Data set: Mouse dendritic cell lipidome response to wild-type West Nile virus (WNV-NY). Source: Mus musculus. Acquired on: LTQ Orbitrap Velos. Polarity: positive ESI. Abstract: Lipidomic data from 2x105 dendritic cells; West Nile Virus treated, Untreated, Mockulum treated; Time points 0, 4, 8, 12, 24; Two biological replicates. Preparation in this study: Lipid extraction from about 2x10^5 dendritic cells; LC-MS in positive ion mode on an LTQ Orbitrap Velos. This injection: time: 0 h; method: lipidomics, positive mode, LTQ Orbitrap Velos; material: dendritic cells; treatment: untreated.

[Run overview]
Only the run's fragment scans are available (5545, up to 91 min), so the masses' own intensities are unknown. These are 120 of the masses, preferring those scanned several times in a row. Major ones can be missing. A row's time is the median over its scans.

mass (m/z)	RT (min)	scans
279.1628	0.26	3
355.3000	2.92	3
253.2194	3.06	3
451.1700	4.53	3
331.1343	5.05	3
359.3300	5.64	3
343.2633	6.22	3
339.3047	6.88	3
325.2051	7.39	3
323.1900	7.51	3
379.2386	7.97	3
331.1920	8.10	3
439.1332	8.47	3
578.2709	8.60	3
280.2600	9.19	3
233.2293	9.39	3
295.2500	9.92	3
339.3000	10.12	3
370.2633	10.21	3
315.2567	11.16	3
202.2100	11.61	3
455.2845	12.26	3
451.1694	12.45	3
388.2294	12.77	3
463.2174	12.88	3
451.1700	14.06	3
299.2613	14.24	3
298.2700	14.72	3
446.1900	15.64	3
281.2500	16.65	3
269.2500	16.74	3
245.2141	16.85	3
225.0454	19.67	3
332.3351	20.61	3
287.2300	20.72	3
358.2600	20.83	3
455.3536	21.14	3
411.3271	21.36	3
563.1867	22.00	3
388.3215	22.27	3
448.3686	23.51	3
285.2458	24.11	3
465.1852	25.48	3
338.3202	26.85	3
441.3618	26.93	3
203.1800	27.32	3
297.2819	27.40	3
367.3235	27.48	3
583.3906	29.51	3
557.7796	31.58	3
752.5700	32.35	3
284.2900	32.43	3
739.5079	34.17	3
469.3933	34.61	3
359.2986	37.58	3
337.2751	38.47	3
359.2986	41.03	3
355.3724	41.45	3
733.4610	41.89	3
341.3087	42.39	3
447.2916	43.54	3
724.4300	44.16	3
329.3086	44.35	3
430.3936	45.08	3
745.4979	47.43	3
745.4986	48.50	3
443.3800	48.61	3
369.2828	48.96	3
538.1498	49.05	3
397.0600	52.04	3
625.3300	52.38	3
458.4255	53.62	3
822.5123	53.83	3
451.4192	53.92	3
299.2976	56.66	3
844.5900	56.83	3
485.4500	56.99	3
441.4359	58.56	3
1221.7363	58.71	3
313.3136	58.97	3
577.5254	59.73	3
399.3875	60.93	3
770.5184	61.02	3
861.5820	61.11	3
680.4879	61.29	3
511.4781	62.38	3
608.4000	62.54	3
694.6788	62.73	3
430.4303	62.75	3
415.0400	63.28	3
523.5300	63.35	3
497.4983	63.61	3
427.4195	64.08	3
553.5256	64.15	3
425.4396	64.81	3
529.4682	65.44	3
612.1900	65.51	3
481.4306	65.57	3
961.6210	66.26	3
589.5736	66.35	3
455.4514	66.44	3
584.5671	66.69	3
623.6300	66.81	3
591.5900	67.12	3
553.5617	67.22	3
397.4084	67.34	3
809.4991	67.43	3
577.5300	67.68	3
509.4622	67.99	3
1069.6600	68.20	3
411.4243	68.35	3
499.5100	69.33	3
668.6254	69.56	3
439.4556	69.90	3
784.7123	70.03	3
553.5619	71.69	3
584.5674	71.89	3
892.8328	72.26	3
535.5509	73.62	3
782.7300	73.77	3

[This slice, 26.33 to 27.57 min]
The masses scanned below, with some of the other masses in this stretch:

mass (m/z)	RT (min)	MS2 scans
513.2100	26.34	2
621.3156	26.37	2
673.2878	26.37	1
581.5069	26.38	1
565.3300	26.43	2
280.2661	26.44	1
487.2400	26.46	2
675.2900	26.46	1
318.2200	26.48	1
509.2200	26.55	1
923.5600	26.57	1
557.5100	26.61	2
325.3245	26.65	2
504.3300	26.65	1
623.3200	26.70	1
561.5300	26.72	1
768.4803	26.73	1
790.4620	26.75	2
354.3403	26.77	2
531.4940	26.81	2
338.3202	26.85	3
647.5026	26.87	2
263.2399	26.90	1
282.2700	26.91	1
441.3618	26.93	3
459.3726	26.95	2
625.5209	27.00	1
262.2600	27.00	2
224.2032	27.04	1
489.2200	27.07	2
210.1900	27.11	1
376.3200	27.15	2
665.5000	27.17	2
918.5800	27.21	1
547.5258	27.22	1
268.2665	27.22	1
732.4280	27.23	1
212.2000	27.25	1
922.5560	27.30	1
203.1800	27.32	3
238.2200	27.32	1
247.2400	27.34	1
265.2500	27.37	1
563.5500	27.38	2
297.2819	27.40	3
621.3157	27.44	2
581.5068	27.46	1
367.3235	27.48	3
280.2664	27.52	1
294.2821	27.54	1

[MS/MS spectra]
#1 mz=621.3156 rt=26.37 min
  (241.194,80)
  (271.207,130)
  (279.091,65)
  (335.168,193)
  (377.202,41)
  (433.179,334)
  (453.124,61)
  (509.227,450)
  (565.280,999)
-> The ion is C33H51O7P2+. This scan alone may not settle the call.

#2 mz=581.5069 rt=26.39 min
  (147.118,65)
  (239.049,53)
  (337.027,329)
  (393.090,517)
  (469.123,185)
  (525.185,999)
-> Ion formula probably C36H66N2NaO2+. Another ion of the same compound would help confirm this. Much of the strong signal is not assigned to this ion.

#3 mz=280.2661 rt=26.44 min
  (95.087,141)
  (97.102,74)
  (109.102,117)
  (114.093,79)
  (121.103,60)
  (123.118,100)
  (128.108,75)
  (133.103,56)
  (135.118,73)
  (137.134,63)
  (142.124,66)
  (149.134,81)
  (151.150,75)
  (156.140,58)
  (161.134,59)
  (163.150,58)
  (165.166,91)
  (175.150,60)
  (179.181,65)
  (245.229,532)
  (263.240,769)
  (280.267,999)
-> A weak lead: FA 18:2 amide, C18H33NO, [M+H]+. Estimated probability 0.56.
Peak assignments:
  280.267: precursor
  263.240: C18H31O+ (NH3 lost)
  245.229: C18H29+ (H2O + NH3 lost)
  179.181: C13H23+ (C5H11NO lost)
  165.166: C12H21+ (C6H13NO lost)
  163.150: C12H19+ (C6H15NO lost)
  156.140: C9H18NO+ (C9H16 lost)
  151.150: C11H19+ (C7H15NO lost)
  149.134: C11H17+ (C7H17NO lost)
  142.124: C8H16NO+ (C10H18 lost)
  137.134: C10H17+ (C8H17NO lost)
  135.118: C10H15+ (C8H19NO lost)
  133.103: C10H13+
  128.108: C7H14NO+ (C11H20 lost)
  123.118: C9H15+ (C9H19NO lost)
  121.103: C9H13+ (C9H21NO lost)
  114.093: C6H12NO+ (C12H22 lost)
  109.102: C8H13+ (C10H21NO lost)
  97.102: C7H13+ (C11H21NO lost)
  95.087: C7H11+ (C11H23NO lost)

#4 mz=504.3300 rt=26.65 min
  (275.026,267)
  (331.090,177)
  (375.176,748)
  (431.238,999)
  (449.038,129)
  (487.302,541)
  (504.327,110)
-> Ion formula probably C29H47NO4P+. Estimated probability 0.59.
Structure candidates for C29H43O4P [M+NH4]+, most likely first:
  CC(C)(C)c1cc2c(c(C(C)(C)C)c1)OP(=O)(O)Oc1c(cc(C(C)(C)C)cc1C(C)(C)C)C2 (47%)
  none of these (53%)
Peak assignments:
  504.327: precursor
  487.302: C29H44O4P+ (NH3 lost)
  431.238: C25H36O4P+ (C4H11N lost)
  375.176: C21H28O4P+ (C8H19N lost)

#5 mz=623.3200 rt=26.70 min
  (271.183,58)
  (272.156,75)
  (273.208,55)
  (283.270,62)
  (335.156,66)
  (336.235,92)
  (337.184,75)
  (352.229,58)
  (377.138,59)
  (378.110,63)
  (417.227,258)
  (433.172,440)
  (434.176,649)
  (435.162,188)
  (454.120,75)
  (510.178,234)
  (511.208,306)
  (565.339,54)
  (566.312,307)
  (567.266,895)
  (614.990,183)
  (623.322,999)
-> Ion formula probably C33H51O7P2+. The selected precursor is its M+2 isotope peak. Estimated probability 0.53.

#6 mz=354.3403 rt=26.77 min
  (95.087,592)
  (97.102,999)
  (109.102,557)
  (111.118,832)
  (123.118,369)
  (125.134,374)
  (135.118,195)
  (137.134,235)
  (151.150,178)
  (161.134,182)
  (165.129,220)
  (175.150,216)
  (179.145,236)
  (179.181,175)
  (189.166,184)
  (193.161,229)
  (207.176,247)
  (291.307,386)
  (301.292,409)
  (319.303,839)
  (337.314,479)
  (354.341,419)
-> Ion formula probably C22H44NO2+. Estimated probability 0.80.
Peak assignments:
  354.341: precursor
  337.314: C22H41O2+ (NH3 lost)
  319.303: C22H39O+ (H2O + NH3 lost)
  301.292: C22H37+ (2 H2O + NH3 lost)
  291.307: C21H39+ (CH5NO2 lost)
  193.161: C13H21O+
  189.166: C14H21+
  179.181: C13H23+ (C9H21NO2 lost)
  179.145: C12H19O+
  175.150: C13H19+
  165.129: C11H17O+
  161.134: C12H17+
  151.150: C11H19+
  137.134: C10H17+
  135.118: C10H15+
  125.134: C9H17+
  123.118: C9H15+
  111.118: C8H15+
  109.102: C8H13+
  97.102: C7H13+
  95.087: C7H11+

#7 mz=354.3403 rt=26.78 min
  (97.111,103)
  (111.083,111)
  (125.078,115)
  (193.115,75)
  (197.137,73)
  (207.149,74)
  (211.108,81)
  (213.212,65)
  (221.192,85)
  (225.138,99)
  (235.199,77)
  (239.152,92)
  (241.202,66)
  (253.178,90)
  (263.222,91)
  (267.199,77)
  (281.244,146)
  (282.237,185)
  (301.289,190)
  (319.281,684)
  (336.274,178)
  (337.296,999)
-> Ion formula probably C22H44NO2+. This scan alone may not settle the call. Much of the strong signal is not assigned to this ion.

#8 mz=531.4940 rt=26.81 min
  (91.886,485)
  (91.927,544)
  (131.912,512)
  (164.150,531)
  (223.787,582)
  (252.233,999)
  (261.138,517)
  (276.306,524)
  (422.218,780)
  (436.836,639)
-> Ion formula probably C34H63N2O2+. This scan alone may not settle the call.

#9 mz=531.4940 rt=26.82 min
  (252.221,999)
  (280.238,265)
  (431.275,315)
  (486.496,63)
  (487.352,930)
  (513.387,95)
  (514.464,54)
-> Ion formula probably C34H63N2O2+. This scan alone may not settle the call.

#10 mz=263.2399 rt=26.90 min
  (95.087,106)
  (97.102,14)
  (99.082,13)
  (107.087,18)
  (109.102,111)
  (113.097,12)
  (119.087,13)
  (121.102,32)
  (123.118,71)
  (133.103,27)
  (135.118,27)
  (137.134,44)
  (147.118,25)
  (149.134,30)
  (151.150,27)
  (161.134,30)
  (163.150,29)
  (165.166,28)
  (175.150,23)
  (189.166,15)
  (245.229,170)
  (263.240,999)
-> Likely formula C18H32O2 ([M+H-H2O]+, ion C18H31O+). Estimated probability 0.82. Likely class: Fatty Acyls.
Peak assignments:
  263.240: precursor
  245.229: C18H29+ (H2O lost)
  189.166: C14H21+ (C4H10O lost)
  175.150: C13H19+ (C5H12O lost)
  165.166: C12H21+ (C6H10O lost)
  163.150: C12H19+ (C6H12O lost)
  161.134: C12H17+ (C6H14O lost)
  151.150: C11H19+ (C7H12O lost)
  149.134: C11H17+ (C7H14O lost)
  147.118: C11H15+ (C7H16O lost)
  137.134: C10H17+ (C8H14O lost)
  135.118: C10H15+ (C8H16O lost)
  133.103: C10H13+ (C8H18O lost)
  123.118: C9H15+ (C9H16O lost)
  121.102: C9H13+ (C9H18O lost)
  119.087: C9H11+ (C9H20O lost)
  113.097: C7H13O+ (C11H18 lost)
  109.102: C8H13+ (C10H18O lost)
  107.087: C8H11+ (C10H20O lost)
  99.082: C6H11O+ (C12H20 lost)
  97.102: C7H13+ (C11H18O lost)
  95.087: C7H11+ (C11H20O lost)

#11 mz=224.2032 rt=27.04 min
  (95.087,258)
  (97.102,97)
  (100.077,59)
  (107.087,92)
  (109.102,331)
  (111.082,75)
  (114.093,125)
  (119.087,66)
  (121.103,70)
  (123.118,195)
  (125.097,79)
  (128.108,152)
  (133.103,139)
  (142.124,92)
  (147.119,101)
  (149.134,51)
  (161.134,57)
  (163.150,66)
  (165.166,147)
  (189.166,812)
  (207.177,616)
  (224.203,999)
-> A weak lead: FA 14:2 amide, C14H25NO, [M+H]+. Estimated probability 0.75.
Peak assignments:
  224.203: precursor
  207.177: C14H23O+ (NH3 lost)
  189.166: C14H21+ (H2O + NH3 lost)
  165.166: C12H21+ (C2H5NO lost)
  163.150: C12H19+ (C2H7NO lost)
  161.134: C12H17+
  149.134: C11H17+ (C3H9NO lost)
  147.119: C11H15+
  142.124: C8H16NO+ (C6H10 lost)
  128.108: C7H14NO+ (C7H12 lost)
  125.097: C8H13O+ (C6H13N lost)
  123.118: C9H15+ (C5H11NO lost)
  121.103: C9H13+ (C5H13NO lost)
  119.087: C9H11+
  114.093: C6H12NO+ (C8H14 lost)
  111.082: C7H11O+ (C7H15N lost)
  109.102: C8H13+ (C6H13NO lost)
  107.087: C8H11+ (C6H15NO lost)
  100.077: C5H10NO+ (C9H16 lost)
  97.102: C7H13+ (C7H13NO lost)
  95.087: C7H11+ (C7H15NO lost)

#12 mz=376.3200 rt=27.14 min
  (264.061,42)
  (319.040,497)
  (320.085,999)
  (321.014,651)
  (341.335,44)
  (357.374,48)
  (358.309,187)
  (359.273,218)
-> The ion is C22H43NNaO2+. Another ion of the same compound would help confirm this.

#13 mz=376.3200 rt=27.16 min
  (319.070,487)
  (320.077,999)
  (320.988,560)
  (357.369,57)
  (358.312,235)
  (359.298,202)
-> The ion is C22H43NNaO2+. Another ion of the same compound would help confirm this.

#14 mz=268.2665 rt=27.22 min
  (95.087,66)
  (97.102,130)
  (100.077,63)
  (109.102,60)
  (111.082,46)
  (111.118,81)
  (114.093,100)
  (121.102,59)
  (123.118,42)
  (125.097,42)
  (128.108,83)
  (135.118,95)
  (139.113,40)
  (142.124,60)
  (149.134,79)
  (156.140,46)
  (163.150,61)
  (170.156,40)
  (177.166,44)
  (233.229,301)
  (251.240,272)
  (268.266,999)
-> A weak lead: FA 17:1 amide, C17H33NO, [M+H]+. This scan alone may not settle the call. Estimated probability 0.54.
Peak assignments:
  268.266: precursor
  251.240: C17H31O+ (NH3 lost)
  233.229: C17H29+ (H2O + NH3 lost)
  170.156: C10H20NO+ (C7H14 lost)
  156.140: C9H18NO+ (C8H16 lost)
  142.124: C8H16NO+ (C9H18 lost)
  139.113: C9H15O+ (C8H19N lost)
  135.118: C10H15+
  128.108: C7H14NO+ (C10H20 lost)
  125.097: C8H13O+ (C9H21N lost)
  123.118: C9H15+ (C8H19NO lost)
  121.102: C9H13+
  114.093: C6H12NO+ (C11H22 lost)
  111.118: C8H15+ (C9H19NO lost)
  111.082: C7H11O+ (C10H23N lost)
  109.102: C8H13+ (C9H21NO lost)
  100.077: C5H10NO+ (C12H24 lost)
  97.102: C7H13+ (C10H21NO lost)
  95.087: C7H11+ (C10H23NO lost)

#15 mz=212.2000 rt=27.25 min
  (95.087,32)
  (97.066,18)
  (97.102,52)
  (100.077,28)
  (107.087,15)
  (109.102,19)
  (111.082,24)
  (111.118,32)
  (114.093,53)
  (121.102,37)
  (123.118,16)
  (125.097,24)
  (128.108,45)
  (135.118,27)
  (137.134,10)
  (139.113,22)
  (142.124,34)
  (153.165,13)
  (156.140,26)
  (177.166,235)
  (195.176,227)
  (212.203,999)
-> Likely formula C13H25NO ([M+H]+, ion C13H26NO+). Estimated probability 0.86.
Peak assignments:
  212.203: precursor
  195.176: C13H23O+ (NH3 lost)
  177.166: C13H21+ (H2O + NH3 lost)
  156.140: C9H18NO+ (C4H8 lost)
  153.165: C11H21+ (C2H5NO lost)
  142.124: C8H16NO+ (C5H10 lost)
  139.113: C9H15O+ (C4H11N lost)
  137.134: C10H17+ (C3H9NO lost)
  135.118: C10H15+
  128.108: C7H14NO+ (C6H12 lost)
  125.097: C8H13O+ (C5H13N lost)
  123.118: C9H15+ (C4H11NO lost)
  114.093: C6H12NO+ (C7H14 lost)
  111.118: C8H15+ (C5H11NO lost)
  111.082: C7H11O+ (C6H15N lost)
  109.102: C8H13+ (C5H13NO lost)
  107.087: C8H11+
  100.077: C5H10NO+ (C8H16 lost)
  97.102: C7H13+ (C6H13NO lost)
  97.066: C6H9O+ (C7H17N lost)
  95.087: C7H11+ (C6H15NO lost)

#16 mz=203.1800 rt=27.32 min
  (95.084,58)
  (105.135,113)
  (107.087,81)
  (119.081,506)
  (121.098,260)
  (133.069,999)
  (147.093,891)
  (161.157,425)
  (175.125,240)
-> The ion is C15H23+. This scan alone may not settle the call. Much of the strong signal is not assigned to this ion.

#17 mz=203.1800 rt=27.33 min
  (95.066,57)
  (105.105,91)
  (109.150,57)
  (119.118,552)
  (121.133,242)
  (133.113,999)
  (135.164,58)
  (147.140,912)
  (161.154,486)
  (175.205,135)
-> The ion is C15H23+. This scan alone may not settle the call. Much of the strong signal is not assigned to this ion.

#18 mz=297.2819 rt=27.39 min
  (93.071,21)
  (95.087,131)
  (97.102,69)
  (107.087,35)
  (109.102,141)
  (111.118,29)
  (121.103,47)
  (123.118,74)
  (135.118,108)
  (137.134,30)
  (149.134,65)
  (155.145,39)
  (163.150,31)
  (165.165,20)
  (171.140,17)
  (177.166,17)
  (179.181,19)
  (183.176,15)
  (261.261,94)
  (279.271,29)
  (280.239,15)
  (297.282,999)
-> Likely formula C19H36O2 ([M+H]+, ion C19H37O2+). Estimated probability 0.84.
Peak assignments:
  297.282: precursor
  279.271: C19H35O+ (H2O lost)
  261.261: C19H33+ (2 H2O lost)
  183.176: C12H23O+ (C7H14O lost)
  179.181: C13H23+ (C6H14O2 lost)
  171.140: C10H19O2+ (C9H18 lost)
  165.165: C12H21+ (C7H16O2 lost)
  163.150: C12H19+
  155.145: C10H19O+ (C9H18O lost)
  149.134: C11H17+
  137.134: C10H17+ (C9H20O2 lost)
  135.118: C10H15+
  123.118: C9H15+ (C10H22O2 lost)
  121.103: C9H13+
  111.118: C8H15+ (C11H22O2 lost)
  109.102: C8H13+ (C11H24O2 lost)
  107.087: C8H11+
  97.102: C7H13+
  95.087: C7H11+
  93.071: C7H9+

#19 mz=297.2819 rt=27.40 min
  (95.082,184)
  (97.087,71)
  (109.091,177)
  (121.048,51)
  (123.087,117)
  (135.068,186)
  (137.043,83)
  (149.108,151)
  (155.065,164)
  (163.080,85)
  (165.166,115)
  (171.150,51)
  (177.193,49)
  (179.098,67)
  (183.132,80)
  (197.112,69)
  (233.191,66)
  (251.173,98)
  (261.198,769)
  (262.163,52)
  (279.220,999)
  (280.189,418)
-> The ion is C19H37O2+. This scan alone may not settle the call. Much of the strong signal is not assigned to this ion.

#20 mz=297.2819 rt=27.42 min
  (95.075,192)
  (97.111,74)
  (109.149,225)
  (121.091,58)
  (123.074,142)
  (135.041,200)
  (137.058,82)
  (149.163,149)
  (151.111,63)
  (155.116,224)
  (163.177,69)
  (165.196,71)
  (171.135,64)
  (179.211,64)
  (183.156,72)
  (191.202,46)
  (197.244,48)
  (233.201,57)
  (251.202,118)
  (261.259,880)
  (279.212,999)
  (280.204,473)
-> The ion is C19H37O2+. This scan alone may not settle the call. Much of the strong signal is not assigned to this ion.

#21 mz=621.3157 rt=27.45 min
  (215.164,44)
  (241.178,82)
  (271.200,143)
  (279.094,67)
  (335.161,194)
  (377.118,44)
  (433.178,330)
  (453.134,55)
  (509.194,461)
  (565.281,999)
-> Likely formula C33H50O7P2 ([M+H]+, ion C33H51O7P2+). Estimated probability 0.89. Likely class: Benzene and substituted derivatives. This scan alone may not settle the call.
Structure candidates for C33H50O7P2 [M+H]+, most likely first:
  CC(C)(C)c1ccc(OP2OCC3(CO2)COP(=O)(Oc2ccc(C(C)(C)C)cc2C(C)(C)C)OC3)c(C(C)(C)C)c1 (29%)
  CC(C)(C)c1ccc(OP2(=O)OCC3(CO2)COP(=O)(c2ccc(C(C)(C)C)cc2C(C)(C)C)OC3)c(C(C)(C)C)c1 (in silico) (3%)
  none of these (68%)
Peak assignments:
  509.194: C25H35O7P2+ (C8H16 lost)

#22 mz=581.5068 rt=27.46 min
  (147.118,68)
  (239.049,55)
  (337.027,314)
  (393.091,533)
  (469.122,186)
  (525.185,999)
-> Ion formula probably C36H66N2NaO2+. Another ion of the same compound would help confirm this. Much of the strong signal is not assigned to this ion.

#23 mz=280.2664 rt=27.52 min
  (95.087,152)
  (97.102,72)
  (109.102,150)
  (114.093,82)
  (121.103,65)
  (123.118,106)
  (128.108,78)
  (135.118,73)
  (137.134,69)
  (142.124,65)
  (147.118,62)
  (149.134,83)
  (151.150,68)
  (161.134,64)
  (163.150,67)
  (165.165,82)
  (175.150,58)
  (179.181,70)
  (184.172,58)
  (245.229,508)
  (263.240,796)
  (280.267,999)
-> A weak lead: FA 18:2 amide, C18H33NO, [M+H]+. Estimated probability 0.58.
Peak assignments:
  280.267: precursor
  263.240: C18H31O+ (NH3 lost)
  245.229: C18H29+ (H2O + NH3 lost)
  184.172: C11H22NO+ (C7H12 lost)
  179.181: C13H23+ (C5H11NO lost)
  165.165: C12H21+ (C6H13NO lost)
  163.150: C12H19+ (C6H15NO lost)
  151.150: C11H19+ (C7H15NO lost)
  149.134: C11H17+ (C7H17NO lost)
  147.118: C11H15+
  142.124: C8H16NO+ (C10H18 lost)
  137.134: C10H17+ (C8H17NO lost)
  135.118: C10H15+ (C8H19NO lost)
  128.108: C7H14NO+ (C11H20 lost)
  123.118: C9H15+ (C9H19NO lost)
  121.103: C9H13+ (C9H21NO lost)
  114.093: C6H12NO+ (C12H22 lost)
  109.102: C8H13+ (C10H21NO lost)
  97.102: C7H13+ (C11H21NO lost)
  95.087: C7H11+ (C11H23NO lost)

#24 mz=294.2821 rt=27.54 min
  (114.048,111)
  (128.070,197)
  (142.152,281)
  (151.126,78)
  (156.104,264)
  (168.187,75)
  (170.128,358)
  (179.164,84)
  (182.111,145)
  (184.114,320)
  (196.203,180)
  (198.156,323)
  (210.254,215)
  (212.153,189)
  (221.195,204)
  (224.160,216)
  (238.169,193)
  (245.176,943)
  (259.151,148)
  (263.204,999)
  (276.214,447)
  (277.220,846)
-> Ion formula probably C19H36NO+. This scan alone may not settle the call. Much of the strong signal is not assigned to this ion.

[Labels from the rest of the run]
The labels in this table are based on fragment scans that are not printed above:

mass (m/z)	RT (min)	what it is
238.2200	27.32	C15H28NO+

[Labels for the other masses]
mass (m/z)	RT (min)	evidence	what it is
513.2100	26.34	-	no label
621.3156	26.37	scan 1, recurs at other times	probably C33H51O7P2+ (perhaps background, or a peak's tail)
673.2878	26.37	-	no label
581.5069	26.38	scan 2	tentatively C36H66N2NaO2+ (the spectrum may be mixed)
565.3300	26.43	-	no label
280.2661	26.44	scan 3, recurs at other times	tentatively FA 18:2 amide, C18H33NO [M+H]+ (perhaps background, or a peak's tail)
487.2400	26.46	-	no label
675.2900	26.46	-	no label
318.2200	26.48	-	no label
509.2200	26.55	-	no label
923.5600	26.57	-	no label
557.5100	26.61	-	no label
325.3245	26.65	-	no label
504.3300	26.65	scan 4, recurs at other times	tentatively C29H47NO4P+ (perhaps background, or a peak's tail)
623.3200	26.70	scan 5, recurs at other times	perhaps an isotope peak of C33H51O7P2+ (perhaps background, or a peak's tail)
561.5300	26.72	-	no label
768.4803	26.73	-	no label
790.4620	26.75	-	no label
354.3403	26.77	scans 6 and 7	tentatively C22H44NO2+
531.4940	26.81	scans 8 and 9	tentatively C34H63N2O2+
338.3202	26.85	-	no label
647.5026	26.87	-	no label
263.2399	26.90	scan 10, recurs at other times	probably C18H32O2 [M+H-H2O]+ (perhaps background, or a peak's tail)
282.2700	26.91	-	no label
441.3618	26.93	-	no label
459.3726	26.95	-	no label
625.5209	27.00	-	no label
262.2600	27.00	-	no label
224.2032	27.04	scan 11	tentatively FA 14:2 amide, C14H25NO [M+H]+
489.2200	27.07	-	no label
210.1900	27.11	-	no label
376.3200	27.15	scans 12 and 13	probably C22H43NNaO2+
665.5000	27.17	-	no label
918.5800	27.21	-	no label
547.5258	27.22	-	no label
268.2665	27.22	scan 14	tentatively FA 17:1 amide, C17H33NO [M+H]+, usually a lab contaminant
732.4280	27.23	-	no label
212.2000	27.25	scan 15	probably C13H25NO [M+H]+
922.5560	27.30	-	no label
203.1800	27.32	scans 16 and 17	probably C15H23+ (the spectrum may be mixed)
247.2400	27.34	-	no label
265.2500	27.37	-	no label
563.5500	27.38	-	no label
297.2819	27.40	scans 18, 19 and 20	probably C19H36O2 [M+H]+
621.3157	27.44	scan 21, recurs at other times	probably C33H50O7P2 [M+H]+ (perhaps background, or a peak's tail)
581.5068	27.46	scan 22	tentatively C36H66N2NaO2+ (the spectrum may be mixed)
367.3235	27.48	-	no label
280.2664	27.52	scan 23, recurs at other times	tentatively FA 18:2 amide, C18H33NO [M+H]+ (perhaps background, or a peak's tail)
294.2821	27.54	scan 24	tentatively C19H36NO+ (the spectrum may be mixed)